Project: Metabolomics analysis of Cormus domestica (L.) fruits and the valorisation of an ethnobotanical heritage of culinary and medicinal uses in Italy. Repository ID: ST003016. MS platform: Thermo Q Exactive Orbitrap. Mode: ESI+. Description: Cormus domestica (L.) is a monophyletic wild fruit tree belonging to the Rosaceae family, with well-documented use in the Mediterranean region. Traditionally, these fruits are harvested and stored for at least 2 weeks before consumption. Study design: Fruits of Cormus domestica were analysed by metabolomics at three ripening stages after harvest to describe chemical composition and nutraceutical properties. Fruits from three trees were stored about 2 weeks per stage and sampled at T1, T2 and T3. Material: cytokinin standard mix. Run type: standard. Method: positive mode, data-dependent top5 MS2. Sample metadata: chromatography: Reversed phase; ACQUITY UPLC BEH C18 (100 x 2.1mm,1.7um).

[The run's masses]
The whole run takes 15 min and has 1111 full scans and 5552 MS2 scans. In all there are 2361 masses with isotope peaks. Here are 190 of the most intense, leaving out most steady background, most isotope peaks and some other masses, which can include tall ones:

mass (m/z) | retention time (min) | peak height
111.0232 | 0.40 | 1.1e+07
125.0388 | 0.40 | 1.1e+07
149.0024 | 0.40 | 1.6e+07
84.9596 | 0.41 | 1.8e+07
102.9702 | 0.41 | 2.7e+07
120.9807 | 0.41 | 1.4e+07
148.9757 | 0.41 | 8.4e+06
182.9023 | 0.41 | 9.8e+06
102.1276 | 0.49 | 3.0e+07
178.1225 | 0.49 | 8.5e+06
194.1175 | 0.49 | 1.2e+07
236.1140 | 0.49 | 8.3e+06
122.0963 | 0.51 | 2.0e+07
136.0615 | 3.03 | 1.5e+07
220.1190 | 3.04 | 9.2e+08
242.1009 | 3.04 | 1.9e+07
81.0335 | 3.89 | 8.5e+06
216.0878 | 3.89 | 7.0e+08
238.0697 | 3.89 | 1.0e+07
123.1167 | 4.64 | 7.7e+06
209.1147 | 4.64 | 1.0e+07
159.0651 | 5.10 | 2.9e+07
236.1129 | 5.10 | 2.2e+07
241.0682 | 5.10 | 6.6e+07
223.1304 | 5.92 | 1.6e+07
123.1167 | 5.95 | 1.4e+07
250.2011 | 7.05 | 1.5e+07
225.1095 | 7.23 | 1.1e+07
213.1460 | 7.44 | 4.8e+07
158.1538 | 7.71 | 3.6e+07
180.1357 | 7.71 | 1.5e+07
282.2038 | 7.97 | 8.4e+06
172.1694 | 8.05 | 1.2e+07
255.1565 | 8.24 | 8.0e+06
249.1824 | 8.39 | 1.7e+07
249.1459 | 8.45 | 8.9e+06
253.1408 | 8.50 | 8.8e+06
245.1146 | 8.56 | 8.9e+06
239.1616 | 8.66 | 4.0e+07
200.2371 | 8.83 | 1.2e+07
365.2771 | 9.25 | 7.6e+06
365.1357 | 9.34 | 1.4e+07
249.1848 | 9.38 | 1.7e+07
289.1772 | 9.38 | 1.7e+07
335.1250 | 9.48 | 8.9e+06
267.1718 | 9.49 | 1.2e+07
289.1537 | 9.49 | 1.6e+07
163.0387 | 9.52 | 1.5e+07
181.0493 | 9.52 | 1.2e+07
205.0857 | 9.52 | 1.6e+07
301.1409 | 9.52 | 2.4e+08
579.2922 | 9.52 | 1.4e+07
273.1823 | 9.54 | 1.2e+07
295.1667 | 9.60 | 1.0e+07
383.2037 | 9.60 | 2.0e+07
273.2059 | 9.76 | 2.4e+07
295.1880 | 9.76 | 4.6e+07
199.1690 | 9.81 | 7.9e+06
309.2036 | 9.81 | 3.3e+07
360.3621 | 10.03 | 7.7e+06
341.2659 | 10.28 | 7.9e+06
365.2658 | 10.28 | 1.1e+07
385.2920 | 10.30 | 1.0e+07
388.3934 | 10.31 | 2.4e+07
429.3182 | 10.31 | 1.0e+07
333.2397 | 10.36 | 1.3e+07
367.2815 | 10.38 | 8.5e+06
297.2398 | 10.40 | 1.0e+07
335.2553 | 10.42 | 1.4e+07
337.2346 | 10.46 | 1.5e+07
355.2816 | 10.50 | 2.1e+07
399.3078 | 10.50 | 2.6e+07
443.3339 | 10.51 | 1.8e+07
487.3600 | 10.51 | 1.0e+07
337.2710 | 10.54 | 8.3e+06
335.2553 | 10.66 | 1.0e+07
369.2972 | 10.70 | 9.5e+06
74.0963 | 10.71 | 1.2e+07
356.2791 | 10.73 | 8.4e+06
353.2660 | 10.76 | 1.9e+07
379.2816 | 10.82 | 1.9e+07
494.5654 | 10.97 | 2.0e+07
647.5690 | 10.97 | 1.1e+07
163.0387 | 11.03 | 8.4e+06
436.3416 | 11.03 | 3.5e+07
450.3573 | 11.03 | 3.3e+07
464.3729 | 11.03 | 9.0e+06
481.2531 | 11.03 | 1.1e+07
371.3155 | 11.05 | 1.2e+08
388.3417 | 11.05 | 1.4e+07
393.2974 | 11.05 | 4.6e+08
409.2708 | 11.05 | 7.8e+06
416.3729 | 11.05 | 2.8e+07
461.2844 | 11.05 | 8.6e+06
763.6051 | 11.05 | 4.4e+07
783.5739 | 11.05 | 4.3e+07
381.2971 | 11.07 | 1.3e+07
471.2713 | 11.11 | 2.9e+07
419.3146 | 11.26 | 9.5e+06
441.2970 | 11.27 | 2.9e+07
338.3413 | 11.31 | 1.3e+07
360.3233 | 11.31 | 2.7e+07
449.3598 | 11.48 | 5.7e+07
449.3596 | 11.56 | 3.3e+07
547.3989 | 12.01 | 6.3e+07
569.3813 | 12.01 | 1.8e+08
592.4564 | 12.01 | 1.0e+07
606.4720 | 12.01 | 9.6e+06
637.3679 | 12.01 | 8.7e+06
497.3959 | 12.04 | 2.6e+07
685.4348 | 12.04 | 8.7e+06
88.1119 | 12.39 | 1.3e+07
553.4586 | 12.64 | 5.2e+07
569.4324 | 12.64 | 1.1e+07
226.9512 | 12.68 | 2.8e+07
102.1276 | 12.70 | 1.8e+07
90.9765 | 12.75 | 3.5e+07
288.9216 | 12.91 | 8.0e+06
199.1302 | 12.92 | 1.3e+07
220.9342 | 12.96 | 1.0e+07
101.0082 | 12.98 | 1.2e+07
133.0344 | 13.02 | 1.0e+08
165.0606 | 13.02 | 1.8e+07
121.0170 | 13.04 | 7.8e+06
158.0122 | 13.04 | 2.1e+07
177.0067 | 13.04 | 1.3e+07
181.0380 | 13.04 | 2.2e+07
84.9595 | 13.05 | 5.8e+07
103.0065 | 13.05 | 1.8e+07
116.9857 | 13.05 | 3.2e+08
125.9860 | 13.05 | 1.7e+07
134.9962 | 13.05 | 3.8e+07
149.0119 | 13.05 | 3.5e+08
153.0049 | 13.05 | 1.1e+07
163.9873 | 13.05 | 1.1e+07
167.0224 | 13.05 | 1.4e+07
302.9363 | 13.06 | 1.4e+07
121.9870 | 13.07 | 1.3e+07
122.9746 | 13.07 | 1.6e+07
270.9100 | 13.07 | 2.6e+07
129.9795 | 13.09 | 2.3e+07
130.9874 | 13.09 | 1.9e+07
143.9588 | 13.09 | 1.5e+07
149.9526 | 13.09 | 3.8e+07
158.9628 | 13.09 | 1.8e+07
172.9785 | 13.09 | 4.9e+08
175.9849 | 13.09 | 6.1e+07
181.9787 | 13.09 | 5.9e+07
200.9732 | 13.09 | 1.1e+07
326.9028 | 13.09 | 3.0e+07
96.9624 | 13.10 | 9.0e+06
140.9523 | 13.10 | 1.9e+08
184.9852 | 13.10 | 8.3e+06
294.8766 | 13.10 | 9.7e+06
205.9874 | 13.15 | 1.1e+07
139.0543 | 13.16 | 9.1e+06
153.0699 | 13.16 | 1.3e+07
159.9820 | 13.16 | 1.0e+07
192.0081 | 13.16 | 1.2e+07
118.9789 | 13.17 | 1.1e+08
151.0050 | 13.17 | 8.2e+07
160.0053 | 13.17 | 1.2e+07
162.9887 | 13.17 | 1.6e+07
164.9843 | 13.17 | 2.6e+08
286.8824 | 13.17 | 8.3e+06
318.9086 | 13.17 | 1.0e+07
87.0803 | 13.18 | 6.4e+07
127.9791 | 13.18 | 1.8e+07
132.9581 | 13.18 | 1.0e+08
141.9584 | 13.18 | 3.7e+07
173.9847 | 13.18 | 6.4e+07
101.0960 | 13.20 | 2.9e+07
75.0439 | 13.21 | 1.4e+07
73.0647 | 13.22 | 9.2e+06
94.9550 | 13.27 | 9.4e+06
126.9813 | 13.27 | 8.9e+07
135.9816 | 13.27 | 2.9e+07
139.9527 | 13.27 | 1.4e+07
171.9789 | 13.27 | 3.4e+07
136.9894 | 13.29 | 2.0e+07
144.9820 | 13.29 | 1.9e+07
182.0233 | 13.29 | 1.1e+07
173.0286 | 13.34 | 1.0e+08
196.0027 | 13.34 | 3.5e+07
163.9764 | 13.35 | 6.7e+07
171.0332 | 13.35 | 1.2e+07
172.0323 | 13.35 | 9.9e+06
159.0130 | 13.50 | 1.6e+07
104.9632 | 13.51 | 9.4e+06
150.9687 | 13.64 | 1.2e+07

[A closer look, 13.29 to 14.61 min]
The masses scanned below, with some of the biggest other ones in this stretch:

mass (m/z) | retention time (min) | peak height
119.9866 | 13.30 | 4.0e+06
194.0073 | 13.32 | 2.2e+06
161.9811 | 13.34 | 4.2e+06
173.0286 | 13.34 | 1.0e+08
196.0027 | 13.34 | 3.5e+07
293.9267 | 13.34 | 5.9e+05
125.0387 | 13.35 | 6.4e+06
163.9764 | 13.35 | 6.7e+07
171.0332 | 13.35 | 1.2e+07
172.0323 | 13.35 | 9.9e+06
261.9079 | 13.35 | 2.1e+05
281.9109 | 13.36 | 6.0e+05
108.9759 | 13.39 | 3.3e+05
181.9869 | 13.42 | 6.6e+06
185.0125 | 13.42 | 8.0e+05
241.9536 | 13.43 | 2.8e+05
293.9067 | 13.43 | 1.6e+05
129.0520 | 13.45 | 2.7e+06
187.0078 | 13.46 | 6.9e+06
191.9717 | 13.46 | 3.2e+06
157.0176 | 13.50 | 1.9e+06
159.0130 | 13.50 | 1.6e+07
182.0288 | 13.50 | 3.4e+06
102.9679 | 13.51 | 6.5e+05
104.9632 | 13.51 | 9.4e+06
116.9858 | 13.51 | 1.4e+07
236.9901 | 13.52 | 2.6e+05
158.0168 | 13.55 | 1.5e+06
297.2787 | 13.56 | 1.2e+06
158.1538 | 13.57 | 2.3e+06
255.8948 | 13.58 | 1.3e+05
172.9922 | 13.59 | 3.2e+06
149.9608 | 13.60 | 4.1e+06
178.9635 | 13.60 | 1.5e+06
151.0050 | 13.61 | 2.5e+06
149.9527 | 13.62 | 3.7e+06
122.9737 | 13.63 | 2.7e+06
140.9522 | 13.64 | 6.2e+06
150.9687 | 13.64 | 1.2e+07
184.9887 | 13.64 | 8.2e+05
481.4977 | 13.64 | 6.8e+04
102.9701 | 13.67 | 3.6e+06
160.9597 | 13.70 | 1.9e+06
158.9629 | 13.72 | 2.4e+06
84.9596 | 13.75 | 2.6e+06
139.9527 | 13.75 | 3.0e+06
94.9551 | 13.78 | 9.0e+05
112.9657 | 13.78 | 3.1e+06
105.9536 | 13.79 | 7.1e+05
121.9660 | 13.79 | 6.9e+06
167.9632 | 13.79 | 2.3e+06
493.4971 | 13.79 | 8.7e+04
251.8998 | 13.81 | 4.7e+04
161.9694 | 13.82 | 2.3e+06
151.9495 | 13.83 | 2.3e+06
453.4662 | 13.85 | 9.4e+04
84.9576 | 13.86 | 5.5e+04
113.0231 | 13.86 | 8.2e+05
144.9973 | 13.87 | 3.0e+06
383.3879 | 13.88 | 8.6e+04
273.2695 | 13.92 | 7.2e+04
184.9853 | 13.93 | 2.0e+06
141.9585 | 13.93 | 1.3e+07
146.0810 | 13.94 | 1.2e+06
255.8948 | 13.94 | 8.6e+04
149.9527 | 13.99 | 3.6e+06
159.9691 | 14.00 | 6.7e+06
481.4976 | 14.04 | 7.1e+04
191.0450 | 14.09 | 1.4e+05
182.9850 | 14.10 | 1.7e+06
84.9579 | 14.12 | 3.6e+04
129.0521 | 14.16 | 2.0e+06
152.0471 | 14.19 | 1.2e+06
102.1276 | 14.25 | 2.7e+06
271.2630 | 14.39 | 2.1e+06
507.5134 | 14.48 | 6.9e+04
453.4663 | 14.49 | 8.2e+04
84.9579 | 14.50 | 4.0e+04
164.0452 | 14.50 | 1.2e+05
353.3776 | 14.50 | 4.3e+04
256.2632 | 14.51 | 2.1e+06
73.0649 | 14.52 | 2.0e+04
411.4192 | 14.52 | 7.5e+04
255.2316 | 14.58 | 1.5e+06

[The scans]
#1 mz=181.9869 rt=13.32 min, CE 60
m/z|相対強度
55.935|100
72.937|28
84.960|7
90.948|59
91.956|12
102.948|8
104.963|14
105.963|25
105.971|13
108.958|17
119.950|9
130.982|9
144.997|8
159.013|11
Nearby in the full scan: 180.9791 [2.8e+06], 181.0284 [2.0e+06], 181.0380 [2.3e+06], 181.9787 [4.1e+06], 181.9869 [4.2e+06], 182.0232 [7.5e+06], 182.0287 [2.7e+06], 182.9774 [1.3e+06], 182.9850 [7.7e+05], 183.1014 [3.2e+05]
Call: Reads as inorganic or metal-containing ion. Confidence 0.80. The spectrum may be mixed.

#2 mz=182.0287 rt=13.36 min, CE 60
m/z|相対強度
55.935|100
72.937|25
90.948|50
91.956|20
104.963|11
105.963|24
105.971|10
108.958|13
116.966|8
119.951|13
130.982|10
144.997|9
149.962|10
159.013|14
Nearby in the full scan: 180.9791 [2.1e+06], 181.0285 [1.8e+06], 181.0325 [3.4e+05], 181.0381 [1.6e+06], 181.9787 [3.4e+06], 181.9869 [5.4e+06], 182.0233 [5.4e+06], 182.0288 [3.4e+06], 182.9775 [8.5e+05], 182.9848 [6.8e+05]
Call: Reads as inorganic or metal-containing ion. Confidence 0.80. The spectrum may be mixed.

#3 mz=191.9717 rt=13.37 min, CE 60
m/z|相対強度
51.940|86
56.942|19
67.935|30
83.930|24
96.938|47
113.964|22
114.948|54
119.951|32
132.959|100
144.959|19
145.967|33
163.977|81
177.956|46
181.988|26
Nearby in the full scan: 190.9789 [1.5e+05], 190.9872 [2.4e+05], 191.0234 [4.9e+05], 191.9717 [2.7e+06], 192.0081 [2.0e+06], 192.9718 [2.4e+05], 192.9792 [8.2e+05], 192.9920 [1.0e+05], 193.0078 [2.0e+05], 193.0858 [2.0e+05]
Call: Reads as inorganic or metal-containing ion. Confidence 0.80.

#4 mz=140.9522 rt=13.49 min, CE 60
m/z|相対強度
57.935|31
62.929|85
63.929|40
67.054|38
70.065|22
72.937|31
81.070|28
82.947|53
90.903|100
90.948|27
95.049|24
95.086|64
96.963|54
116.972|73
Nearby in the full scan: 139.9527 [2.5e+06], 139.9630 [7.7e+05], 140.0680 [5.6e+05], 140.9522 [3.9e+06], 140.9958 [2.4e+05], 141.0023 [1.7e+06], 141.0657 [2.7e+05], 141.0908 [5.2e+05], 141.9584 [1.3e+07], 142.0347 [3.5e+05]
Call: Reads as inorganic or metal-containing ion. A better scan would help confirm this. Confidence 0.78. The spectrum may be mixed.

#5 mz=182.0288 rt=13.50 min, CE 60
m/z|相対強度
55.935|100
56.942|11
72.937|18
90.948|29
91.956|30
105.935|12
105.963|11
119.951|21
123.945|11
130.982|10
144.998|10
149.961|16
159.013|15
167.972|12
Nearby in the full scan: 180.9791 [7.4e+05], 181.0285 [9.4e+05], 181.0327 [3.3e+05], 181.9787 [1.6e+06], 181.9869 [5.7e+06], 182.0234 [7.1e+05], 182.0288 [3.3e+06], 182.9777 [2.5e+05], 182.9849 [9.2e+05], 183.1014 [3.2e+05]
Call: Reads as inorganic or metal-containing ion. Confidence 0.80. The spectrum may be mixed.

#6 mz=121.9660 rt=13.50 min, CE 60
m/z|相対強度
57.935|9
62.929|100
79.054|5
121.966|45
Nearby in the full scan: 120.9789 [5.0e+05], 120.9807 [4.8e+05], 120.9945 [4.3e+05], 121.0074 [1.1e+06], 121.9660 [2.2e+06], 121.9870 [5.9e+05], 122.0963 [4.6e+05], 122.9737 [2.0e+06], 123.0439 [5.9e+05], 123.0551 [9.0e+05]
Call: Reads as inorganic or metal-containing ion. Confidence 0.80.

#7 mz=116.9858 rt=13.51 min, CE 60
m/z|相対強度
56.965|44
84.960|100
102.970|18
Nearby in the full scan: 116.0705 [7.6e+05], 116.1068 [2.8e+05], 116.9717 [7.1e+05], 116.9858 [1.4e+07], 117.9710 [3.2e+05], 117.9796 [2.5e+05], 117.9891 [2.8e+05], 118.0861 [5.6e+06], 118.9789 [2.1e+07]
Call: Reads as inorganic or metal-containing ion. Confidence 0.80.

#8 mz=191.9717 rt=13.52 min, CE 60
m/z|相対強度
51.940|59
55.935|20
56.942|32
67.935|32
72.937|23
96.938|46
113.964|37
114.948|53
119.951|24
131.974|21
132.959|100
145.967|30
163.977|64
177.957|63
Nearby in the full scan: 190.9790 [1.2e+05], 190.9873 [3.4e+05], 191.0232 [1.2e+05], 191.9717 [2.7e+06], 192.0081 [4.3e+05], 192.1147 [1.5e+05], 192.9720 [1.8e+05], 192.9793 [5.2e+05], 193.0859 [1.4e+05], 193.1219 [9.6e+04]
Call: Reads as inorganic or metal-containing ion. Confidence 0.80.

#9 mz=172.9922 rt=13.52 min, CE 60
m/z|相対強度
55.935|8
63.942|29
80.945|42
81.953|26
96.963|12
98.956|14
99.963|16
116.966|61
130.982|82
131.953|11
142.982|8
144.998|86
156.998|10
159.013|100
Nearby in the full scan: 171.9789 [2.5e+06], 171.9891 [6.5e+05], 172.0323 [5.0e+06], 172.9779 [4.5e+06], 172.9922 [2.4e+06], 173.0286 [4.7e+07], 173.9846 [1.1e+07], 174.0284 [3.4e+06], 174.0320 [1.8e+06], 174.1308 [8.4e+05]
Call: Reads as inorganic or metal-containing ion. Confidence 0.80. The spectrum may be mixed.

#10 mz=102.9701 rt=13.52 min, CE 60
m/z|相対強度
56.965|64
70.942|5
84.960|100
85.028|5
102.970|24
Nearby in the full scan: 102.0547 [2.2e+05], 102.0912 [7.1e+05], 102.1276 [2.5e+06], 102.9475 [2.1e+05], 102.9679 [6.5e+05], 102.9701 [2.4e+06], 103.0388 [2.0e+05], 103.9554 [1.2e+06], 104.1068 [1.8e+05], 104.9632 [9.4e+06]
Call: Reads as inorganic or metal-containing ion. Confidence 0.80.

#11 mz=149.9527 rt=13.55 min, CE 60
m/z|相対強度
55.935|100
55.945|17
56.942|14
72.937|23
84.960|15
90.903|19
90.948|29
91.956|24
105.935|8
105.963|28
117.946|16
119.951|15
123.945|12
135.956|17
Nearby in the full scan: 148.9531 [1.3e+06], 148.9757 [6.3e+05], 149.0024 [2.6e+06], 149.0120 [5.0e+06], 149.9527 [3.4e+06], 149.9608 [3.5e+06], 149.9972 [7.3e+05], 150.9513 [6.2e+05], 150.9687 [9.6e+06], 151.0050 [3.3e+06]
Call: Reads as inorganic or metal-containing ion. Confidence 0.80. The spectrum may be mixed.

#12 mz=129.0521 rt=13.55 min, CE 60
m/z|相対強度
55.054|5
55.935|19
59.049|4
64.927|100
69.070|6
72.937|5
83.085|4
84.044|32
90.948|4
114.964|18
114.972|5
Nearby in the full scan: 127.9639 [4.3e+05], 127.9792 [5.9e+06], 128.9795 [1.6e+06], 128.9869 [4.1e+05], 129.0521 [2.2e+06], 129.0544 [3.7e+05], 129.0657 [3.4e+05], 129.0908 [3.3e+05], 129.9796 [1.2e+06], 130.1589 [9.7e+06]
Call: Best ion formula, uncertain: C4H10NaO3+. The call may need more than this one scan. Much of the strong signal is not assigned to this ion. The spectrum may be mixed.

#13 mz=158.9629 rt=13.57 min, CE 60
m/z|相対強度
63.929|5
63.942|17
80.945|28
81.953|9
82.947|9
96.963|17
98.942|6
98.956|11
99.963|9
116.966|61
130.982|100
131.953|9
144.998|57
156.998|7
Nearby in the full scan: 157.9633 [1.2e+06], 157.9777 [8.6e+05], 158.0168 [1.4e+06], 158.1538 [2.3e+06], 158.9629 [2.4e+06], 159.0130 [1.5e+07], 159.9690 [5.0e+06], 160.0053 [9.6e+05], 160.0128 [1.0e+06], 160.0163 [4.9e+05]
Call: Reads as salt cluster ion. Confidence 0.80. The spectrum may be mixed.

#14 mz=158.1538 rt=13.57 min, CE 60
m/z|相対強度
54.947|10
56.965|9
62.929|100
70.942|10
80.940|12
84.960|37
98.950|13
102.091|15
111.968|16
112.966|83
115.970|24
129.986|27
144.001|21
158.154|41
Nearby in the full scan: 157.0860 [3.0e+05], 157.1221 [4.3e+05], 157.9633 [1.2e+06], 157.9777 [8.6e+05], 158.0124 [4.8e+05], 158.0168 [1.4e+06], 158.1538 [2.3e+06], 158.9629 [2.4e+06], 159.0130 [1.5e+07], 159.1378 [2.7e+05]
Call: Best ion formula, uncertain: C9H20NO+. The call may need more than this one scan. Much of the strong signal is not assigned to this ion. The spectrum may be mixed.

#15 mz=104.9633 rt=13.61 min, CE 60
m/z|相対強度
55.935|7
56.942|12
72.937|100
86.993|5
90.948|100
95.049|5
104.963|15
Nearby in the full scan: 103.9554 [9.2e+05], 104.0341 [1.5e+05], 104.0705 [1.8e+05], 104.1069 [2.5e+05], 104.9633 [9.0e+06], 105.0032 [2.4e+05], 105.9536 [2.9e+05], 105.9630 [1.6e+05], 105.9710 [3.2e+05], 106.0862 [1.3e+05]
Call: Reads as inorganic or metal-containing ion. Confidence 0.80.

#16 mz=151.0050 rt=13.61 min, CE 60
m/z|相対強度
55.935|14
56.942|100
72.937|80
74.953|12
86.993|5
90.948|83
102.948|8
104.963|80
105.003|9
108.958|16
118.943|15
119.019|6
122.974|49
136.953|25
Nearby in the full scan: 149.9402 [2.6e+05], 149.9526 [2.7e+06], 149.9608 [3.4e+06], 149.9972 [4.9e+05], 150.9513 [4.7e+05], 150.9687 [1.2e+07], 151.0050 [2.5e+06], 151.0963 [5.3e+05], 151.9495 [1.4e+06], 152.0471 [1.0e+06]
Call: Reads as inorganic or metal-containing ion. Confidence 0.80. The spectrum may be mixed.

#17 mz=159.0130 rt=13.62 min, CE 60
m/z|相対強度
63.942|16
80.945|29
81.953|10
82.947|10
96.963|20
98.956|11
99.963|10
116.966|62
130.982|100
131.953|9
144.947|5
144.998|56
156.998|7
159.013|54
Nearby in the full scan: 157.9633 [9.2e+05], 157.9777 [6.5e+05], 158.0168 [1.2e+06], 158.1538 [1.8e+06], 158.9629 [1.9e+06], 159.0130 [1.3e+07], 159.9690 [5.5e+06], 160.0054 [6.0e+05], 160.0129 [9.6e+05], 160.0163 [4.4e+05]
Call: Reads as inorganic or metal-containing ion. Confidence 0.80.

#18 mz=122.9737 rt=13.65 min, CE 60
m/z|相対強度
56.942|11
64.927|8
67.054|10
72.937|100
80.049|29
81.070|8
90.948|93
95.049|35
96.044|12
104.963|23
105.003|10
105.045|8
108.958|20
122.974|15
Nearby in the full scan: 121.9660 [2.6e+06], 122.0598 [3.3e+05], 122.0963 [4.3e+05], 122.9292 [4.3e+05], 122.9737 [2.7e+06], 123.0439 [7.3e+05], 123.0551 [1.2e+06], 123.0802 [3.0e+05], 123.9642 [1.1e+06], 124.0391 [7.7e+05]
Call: Reads as inorganic or metal-containing ion. Confidence 0.80. The spectrum may be mixed.

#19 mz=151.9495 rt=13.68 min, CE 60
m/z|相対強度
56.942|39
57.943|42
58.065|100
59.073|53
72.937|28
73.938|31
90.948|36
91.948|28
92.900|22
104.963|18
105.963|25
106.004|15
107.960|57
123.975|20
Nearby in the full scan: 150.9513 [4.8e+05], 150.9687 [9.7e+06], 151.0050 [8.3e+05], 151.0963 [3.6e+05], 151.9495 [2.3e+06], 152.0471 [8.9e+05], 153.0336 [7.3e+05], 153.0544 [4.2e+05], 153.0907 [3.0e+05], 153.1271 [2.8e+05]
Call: Mass differences fit CO2 to 107.960.

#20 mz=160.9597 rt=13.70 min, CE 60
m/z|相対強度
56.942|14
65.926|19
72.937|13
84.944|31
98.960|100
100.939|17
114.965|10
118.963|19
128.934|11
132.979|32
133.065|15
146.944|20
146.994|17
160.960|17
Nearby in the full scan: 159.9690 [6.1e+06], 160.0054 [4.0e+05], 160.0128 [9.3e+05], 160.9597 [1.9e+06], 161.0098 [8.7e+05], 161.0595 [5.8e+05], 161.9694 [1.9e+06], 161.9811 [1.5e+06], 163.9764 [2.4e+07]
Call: Reads as inorganic or metal-containing ion. Confidence 0.80. The spectrum may be mixed.

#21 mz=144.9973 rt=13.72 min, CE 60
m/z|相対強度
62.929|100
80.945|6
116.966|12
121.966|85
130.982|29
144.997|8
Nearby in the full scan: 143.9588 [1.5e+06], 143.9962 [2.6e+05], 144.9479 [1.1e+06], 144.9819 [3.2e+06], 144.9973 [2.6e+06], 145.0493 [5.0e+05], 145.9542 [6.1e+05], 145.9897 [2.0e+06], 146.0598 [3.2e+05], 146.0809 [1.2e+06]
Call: Reads as inorganic or metal-containing ion. Confidence 0.80. The spectrum may be mixed.

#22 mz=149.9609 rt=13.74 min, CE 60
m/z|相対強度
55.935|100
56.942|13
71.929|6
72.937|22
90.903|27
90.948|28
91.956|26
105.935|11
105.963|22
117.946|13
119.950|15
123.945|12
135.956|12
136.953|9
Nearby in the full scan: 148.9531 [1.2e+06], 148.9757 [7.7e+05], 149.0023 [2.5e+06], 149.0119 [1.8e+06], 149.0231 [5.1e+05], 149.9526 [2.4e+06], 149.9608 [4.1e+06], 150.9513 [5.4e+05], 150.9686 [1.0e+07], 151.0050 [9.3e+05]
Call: Reads as inorganic or metal-containing ion. Confidence 0.80.

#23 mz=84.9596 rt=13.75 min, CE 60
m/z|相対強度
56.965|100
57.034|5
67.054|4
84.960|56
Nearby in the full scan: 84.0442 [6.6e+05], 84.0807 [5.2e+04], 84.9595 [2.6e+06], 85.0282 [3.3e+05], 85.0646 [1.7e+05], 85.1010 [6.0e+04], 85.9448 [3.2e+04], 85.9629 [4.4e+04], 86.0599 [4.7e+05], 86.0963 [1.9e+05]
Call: Reads as inorganic or metal-containing ion. Confidence 0.80.

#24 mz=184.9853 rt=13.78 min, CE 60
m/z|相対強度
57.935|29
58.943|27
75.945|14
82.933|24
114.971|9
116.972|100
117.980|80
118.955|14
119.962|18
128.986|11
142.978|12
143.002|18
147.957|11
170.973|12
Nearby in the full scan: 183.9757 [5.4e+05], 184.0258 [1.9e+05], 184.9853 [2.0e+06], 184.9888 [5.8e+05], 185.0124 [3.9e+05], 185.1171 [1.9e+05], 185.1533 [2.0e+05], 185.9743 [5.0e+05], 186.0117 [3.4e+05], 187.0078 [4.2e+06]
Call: Reads as inorganic or metal-containing ion. Confidence 0.65.

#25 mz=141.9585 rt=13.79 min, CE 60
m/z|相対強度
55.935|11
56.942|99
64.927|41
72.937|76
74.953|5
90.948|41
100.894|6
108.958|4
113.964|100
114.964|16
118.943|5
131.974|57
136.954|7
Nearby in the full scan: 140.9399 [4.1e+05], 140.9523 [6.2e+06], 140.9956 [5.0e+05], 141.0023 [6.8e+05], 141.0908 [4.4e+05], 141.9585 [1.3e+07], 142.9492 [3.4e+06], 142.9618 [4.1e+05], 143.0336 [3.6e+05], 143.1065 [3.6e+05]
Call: Reads as inorganic or metal-containing ion. Confidence 0.80.

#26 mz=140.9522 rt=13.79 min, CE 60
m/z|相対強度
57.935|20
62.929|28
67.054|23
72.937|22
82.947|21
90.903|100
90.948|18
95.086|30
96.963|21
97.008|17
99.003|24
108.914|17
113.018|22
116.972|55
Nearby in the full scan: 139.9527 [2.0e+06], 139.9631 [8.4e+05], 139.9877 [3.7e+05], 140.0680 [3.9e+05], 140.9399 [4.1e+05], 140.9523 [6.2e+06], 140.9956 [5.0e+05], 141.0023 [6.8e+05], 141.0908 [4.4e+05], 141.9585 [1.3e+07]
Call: Mass differences fit CO2 to 96.963.

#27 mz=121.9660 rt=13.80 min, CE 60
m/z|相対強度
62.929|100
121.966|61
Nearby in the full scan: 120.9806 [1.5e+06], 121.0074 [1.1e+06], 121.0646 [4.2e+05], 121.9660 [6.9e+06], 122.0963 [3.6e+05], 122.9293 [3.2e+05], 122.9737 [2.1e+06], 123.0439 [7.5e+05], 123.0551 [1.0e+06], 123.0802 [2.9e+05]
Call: Reads as inorganic or metal-containing ion. Confidence 0.80.

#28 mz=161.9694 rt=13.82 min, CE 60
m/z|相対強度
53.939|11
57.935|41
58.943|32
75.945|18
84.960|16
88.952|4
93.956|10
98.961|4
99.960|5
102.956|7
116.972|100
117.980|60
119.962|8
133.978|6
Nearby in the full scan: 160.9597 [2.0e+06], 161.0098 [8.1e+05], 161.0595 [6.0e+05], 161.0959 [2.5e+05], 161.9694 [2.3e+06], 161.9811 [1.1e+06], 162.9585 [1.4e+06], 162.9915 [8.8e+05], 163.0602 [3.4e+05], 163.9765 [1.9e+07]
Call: Reads as inorganic or metal-containing ion. Confidence 0.80.

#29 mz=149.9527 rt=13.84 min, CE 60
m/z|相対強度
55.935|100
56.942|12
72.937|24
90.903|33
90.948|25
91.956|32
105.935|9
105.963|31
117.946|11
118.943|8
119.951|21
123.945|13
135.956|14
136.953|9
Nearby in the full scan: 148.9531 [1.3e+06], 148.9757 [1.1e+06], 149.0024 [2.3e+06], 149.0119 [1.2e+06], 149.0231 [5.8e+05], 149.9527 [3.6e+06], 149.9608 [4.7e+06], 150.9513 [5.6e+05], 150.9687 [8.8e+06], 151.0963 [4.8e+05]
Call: Reads as inorganic or metal-containing ion. Confidence 0.80. The spectrum may be mixed.

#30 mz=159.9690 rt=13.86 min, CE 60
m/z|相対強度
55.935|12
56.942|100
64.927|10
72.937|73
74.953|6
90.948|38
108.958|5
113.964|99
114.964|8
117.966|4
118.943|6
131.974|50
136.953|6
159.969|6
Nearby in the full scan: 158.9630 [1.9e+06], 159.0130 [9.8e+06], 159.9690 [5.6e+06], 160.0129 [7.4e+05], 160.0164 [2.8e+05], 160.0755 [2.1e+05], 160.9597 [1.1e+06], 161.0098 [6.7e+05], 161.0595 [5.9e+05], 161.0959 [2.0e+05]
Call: Reads as inorganic or metal-containing ion. Confidence 0.80.

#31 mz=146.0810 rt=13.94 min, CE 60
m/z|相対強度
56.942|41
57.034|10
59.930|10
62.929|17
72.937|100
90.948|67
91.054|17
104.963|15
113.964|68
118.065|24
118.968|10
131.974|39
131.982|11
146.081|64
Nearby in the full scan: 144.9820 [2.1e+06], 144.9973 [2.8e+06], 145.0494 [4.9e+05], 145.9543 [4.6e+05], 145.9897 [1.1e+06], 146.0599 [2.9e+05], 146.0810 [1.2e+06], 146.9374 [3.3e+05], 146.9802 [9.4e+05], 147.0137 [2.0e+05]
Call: Best ion formula, uncertain: C6H12NO3+. The call may need more than this one scan. Much of the strong signal is not assigned to this ion. The spectrum may be mixed.

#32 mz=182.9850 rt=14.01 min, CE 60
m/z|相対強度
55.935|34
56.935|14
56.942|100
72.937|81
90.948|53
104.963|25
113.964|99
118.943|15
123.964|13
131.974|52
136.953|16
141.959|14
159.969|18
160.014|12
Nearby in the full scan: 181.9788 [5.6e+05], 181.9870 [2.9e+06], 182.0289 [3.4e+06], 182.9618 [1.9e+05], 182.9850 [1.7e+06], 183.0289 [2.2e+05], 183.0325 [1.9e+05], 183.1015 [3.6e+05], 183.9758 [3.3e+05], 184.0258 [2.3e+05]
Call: Reads as inorganic or metal-containing ion. A better scan would help confirm this. Confidence 0.78.

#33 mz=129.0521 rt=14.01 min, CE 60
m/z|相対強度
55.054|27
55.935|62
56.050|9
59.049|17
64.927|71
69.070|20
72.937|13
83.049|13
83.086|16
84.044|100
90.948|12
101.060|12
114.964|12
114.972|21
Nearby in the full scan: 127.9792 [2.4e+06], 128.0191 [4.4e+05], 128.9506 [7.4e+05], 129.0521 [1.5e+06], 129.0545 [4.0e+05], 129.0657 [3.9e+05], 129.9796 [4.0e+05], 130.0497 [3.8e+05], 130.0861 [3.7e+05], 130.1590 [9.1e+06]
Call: C4H10NaO3+; most likely C4H10O3 as [M+Na]+. No structure assigned. Much of the strong signal is not assigned to this ion. The spectrum may be mixed.

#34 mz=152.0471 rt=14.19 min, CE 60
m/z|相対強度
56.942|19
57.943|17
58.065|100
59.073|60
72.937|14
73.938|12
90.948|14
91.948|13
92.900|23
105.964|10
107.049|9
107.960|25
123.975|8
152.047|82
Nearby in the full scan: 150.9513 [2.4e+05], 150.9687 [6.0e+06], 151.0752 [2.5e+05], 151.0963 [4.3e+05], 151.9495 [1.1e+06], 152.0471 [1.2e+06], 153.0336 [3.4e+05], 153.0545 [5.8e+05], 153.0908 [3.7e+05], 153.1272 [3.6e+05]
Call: Unknown. The spectrum may be mixed.

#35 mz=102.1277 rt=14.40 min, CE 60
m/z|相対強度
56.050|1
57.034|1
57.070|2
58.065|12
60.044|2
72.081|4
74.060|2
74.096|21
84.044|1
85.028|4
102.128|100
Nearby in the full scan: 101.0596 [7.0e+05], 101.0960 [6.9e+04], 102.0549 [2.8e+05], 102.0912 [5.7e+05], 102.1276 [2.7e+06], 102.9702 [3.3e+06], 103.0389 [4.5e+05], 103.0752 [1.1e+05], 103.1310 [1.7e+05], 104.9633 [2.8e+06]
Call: C6H16N+; most likely C6H15N as [M+H]+. No structure assigned. Confidence 0.90. Class: Organonitrogen compounds.
Peaks: m/z 57.070 C4H9+ (loss of C2H7N); m/z 58.065 C3H8N+ (loss of C3H8); m/z 72.081 C4H10N+ (loss of C2H6); m/z 74.096 C4H12N+ (loss of C2H4); m/z 102.128 C6H16N+ (precursor)
Ranked candidates for C6H15N [M+H]+: Triethylamine, CCN(CC)CC: 34%; not listed: 66%

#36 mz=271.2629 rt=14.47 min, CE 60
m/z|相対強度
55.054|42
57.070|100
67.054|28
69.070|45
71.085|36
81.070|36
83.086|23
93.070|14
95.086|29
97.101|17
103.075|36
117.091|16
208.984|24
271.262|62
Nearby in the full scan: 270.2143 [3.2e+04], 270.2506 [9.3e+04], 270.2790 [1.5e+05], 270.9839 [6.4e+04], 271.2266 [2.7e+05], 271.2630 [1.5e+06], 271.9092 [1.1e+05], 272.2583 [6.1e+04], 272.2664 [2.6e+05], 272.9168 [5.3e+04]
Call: C17H35O2+; most likely C17H34O2 as [M+H]+. No structure assigned. Confidence 0.95. Class: Fatty Acyls.
Peaks: m/z 55.054 C4H7+; m/z 57.070 C4H9+; m/z 67.054 C5H7+; m/z 69.070 C5H9+; m/z 71.085 C5H11+; m/z 81.070 C6H9+; m/z 83.086 C6H11+ (loss of C11H24O2); m/z 93.070 C7H9+; m/z 95.086 C7H11+; m/z 97.101 C7H13+ (loss of C10H22O2); m/z 103.075 C5H11O2+ (loss of C12H24); m/z 117.091 C6H13O2+ (loss of C11H22); m/z 271.262 C17H35O2+ (precursor)
Ranked candidates for C17H34O2 [M+H]+: Methyl hexadecanoate, CCCCCCCCCCCCCCCC(=O)OC: 24%; not listed: 76%

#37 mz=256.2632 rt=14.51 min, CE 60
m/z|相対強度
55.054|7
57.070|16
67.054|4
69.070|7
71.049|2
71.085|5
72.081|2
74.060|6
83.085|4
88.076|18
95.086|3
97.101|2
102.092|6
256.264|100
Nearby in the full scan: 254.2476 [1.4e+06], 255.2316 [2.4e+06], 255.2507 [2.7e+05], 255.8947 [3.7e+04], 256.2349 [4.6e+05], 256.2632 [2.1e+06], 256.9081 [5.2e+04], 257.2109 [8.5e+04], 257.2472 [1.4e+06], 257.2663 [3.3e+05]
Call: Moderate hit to Palmitamide, CCCCCCCCCCCCCCCC(N)=O; C16H33NO as [M+H]+. The formula is firmer than the structure. Chain, branch and double-bond positions are not determined. Belongs to Fatty Acyls.
Peaks: m/z 55.054 C4H7+; m/z 57.070 C4H9+ (loss of C12H25NO); m/z 67.054 C5H7+; m/z 69.070 C5H9+ (loss of C11H25NO); m/z 71.049 C4H7O+ (loss of C12H27N); m/z 71.085 C5H11+ (loss of C11H23NO); m/z 74.060 C3H8NO+ (loss of C13H26); m/z 83.085 C6H11+ (loss of C10H23NO); m/z 88.076 C4H10NO+ (loss of C12H24); m/z 95.086 C7H11+; m/z 97.101 C7H13+ (loss of C9H21NO); m/z 102.092 C5H12NO+ (loss of C11H22); m/z 256.264 C16H34NO+ (precursor)

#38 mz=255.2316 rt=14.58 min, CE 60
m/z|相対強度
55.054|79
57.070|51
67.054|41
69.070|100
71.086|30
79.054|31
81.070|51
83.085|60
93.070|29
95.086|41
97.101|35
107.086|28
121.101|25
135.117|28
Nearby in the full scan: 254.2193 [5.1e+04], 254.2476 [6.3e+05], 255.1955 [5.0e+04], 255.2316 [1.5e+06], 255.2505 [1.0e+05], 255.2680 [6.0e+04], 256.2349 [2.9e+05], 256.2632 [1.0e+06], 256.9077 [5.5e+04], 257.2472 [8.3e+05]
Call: Composition C16H31O2+; not identified further. Confidence 1.00. Class: Fatty Acyls.
Peaks: m/z 55.054 C4H7+; m/z 57.070 C4H9+ (loss of C12H22O2); m/z 67.054 C5H7+ (loss of C11H24O2); m/z 69.070 C5H9+ (loss of C11H22O2); m/z 71.086 C5H11+ (loss of C11H20O2); m/z 79.054 C6H7+; m/z 81.070 C6H9+ (loss of C10H22O2); m/z 83.085 C6H11+ (loss of C10H20O2); m/z 93.070 C7H9+; m/z 95.086 C7H11+ (loss of C9H20O2); m/z 97.101 C7H13+ (loss of C9H18O2); m/z 107.086 C8H11+; m/z 121.101 C9H13+; m/z 135.117 C10H15+

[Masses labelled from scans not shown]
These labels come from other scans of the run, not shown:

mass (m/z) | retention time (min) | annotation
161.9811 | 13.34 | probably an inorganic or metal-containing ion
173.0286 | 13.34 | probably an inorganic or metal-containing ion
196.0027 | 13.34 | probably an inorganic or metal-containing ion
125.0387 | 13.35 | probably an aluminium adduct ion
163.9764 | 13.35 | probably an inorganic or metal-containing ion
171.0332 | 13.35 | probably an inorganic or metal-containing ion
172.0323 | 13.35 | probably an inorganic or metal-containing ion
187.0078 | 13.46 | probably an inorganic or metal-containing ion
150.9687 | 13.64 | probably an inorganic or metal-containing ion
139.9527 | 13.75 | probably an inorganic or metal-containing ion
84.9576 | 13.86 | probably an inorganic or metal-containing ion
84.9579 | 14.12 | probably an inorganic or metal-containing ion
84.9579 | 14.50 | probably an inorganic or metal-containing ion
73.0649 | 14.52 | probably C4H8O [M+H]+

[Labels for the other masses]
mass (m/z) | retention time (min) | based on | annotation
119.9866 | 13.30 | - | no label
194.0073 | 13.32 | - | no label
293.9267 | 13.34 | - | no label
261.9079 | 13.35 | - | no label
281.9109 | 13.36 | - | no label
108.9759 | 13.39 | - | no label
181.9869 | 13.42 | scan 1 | probably an inorganic or metal-containing ion
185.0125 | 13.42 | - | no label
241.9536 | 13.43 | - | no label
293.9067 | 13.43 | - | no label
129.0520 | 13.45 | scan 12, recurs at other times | tentatively C4H10NaO3+ (the spectrum may be mixed) (perhaps background, or a peak's tail)
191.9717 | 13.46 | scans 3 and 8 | probably an inorganic or metal-containing ion
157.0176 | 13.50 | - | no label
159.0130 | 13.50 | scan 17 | probably an inorganic or metal-containing ion
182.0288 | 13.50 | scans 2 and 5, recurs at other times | probably an inorganic or metal-containing ion (perhaps background, or a peak's tail)
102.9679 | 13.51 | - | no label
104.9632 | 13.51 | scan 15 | probably an inorganic or metal-containing ion
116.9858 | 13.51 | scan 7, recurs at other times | probably an inorganic or metal-containing ion (perhaps background, or a peak's tail)
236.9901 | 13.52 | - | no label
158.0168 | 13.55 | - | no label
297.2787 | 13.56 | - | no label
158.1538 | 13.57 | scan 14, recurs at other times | tentatively C9H20NO+ (the spectrum may be mixed) (perhaps background, or a peak's tail)
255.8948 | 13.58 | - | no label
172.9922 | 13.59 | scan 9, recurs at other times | probably an inorganic or metal-containing ion (perhaps background, or a peak's tail)
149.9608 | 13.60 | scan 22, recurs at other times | probably an inorganic or metal-containing ion (perhaps background, or a peak's tail)
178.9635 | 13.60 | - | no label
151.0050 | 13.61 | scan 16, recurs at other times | probably an inorganic or metal-containing ion (perhaps background, or a peak's tail)
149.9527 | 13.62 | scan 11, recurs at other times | probably an inorganic or metal-containing ion (perhaps background, or a peak's tail)
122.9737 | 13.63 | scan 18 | probably an inorganic or metal-containing ion
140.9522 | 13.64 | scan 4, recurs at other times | probably an inorganic or metal-containing ion (perhaps background, or a peak's tail)
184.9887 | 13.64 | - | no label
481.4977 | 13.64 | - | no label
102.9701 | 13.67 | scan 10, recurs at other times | probably an inorganic or metal-containing ion (perhaps background, or a peak's tail)
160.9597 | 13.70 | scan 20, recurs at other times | probably an inorganic or metal-containing ion (perhaps background, or a peak's tail)
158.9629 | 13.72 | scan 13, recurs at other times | probably a salt cluster ion (perhaps background, or a peak's tail)
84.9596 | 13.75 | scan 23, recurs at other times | probably an inorganic or metal-containing ion (perhaps background, or a peak's tail)
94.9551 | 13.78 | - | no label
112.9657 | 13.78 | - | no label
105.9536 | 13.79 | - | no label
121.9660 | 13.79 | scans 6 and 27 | probably an inorganic or metal-containing ion
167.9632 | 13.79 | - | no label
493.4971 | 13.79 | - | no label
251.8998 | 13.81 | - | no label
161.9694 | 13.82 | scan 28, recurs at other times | probably an inorganic or metal-containing ion (perhaps background, or a peak's tail)
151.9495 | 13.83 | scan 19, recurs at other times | no label (perhaps background, or a peak's tail)
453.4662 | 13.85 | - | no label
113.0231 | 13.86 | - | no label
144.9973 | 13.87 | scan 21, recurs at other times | probably an inorganic or metal-containing ion (perhaps background, or a peak's tail)
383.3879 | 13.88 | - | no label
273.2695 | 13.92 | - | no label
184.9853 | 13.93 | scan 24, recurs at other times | probably an inorganic or metal-containing ion (perhaps background, or a peak's tail)
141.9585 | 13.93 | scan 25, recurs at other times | probably an inorganic or metal-containing ion (perhaps background, or a peak's tail)
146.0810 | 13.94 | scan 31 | tentatively C6H12NO3+ (the spectrum may be mixed)
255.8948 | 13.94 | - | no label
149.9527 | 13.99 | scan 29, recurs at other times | probably an inorganic or metal-containing ion (perhaps background, or a peak's tail)
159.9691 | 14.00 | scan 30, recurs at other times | probably an inorganic or metal-containing ion (perhaps background, or a peak's tail)
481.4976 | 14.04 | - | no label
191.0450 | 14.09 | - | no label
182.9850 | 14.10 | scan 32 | probably an inorganic or metal-containing ion
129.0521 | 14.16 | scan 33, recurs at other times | probably C4H10O3 [M+Na]+ (the spectrum may be mixed) (perhaps background, or a peak's tail)
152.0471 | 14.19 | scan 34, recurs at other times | no label (perhaps background, or a peak's tail)
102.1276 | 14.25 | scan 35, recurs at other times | probably C6H15N [M+H]+ (perhaps background, or a peak's tail)
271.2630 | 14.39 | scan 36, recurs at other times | probably C17H34O2 [M+H]+ (perhaps background, or a peak's tail)
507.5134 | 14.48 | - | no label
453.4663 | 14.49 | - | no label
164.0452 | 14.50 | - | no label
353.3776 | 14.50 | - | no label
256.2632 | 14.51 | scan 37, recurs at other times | tentatively Palmitamide or an isomer, C16H33NO [M+H]+, usually a lab contaminant (perhaps background, or a peak's tail)
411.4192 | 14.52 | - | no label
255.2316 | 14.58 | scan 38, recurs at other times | C16H31O2+ (perhaps background, or a peak's tail)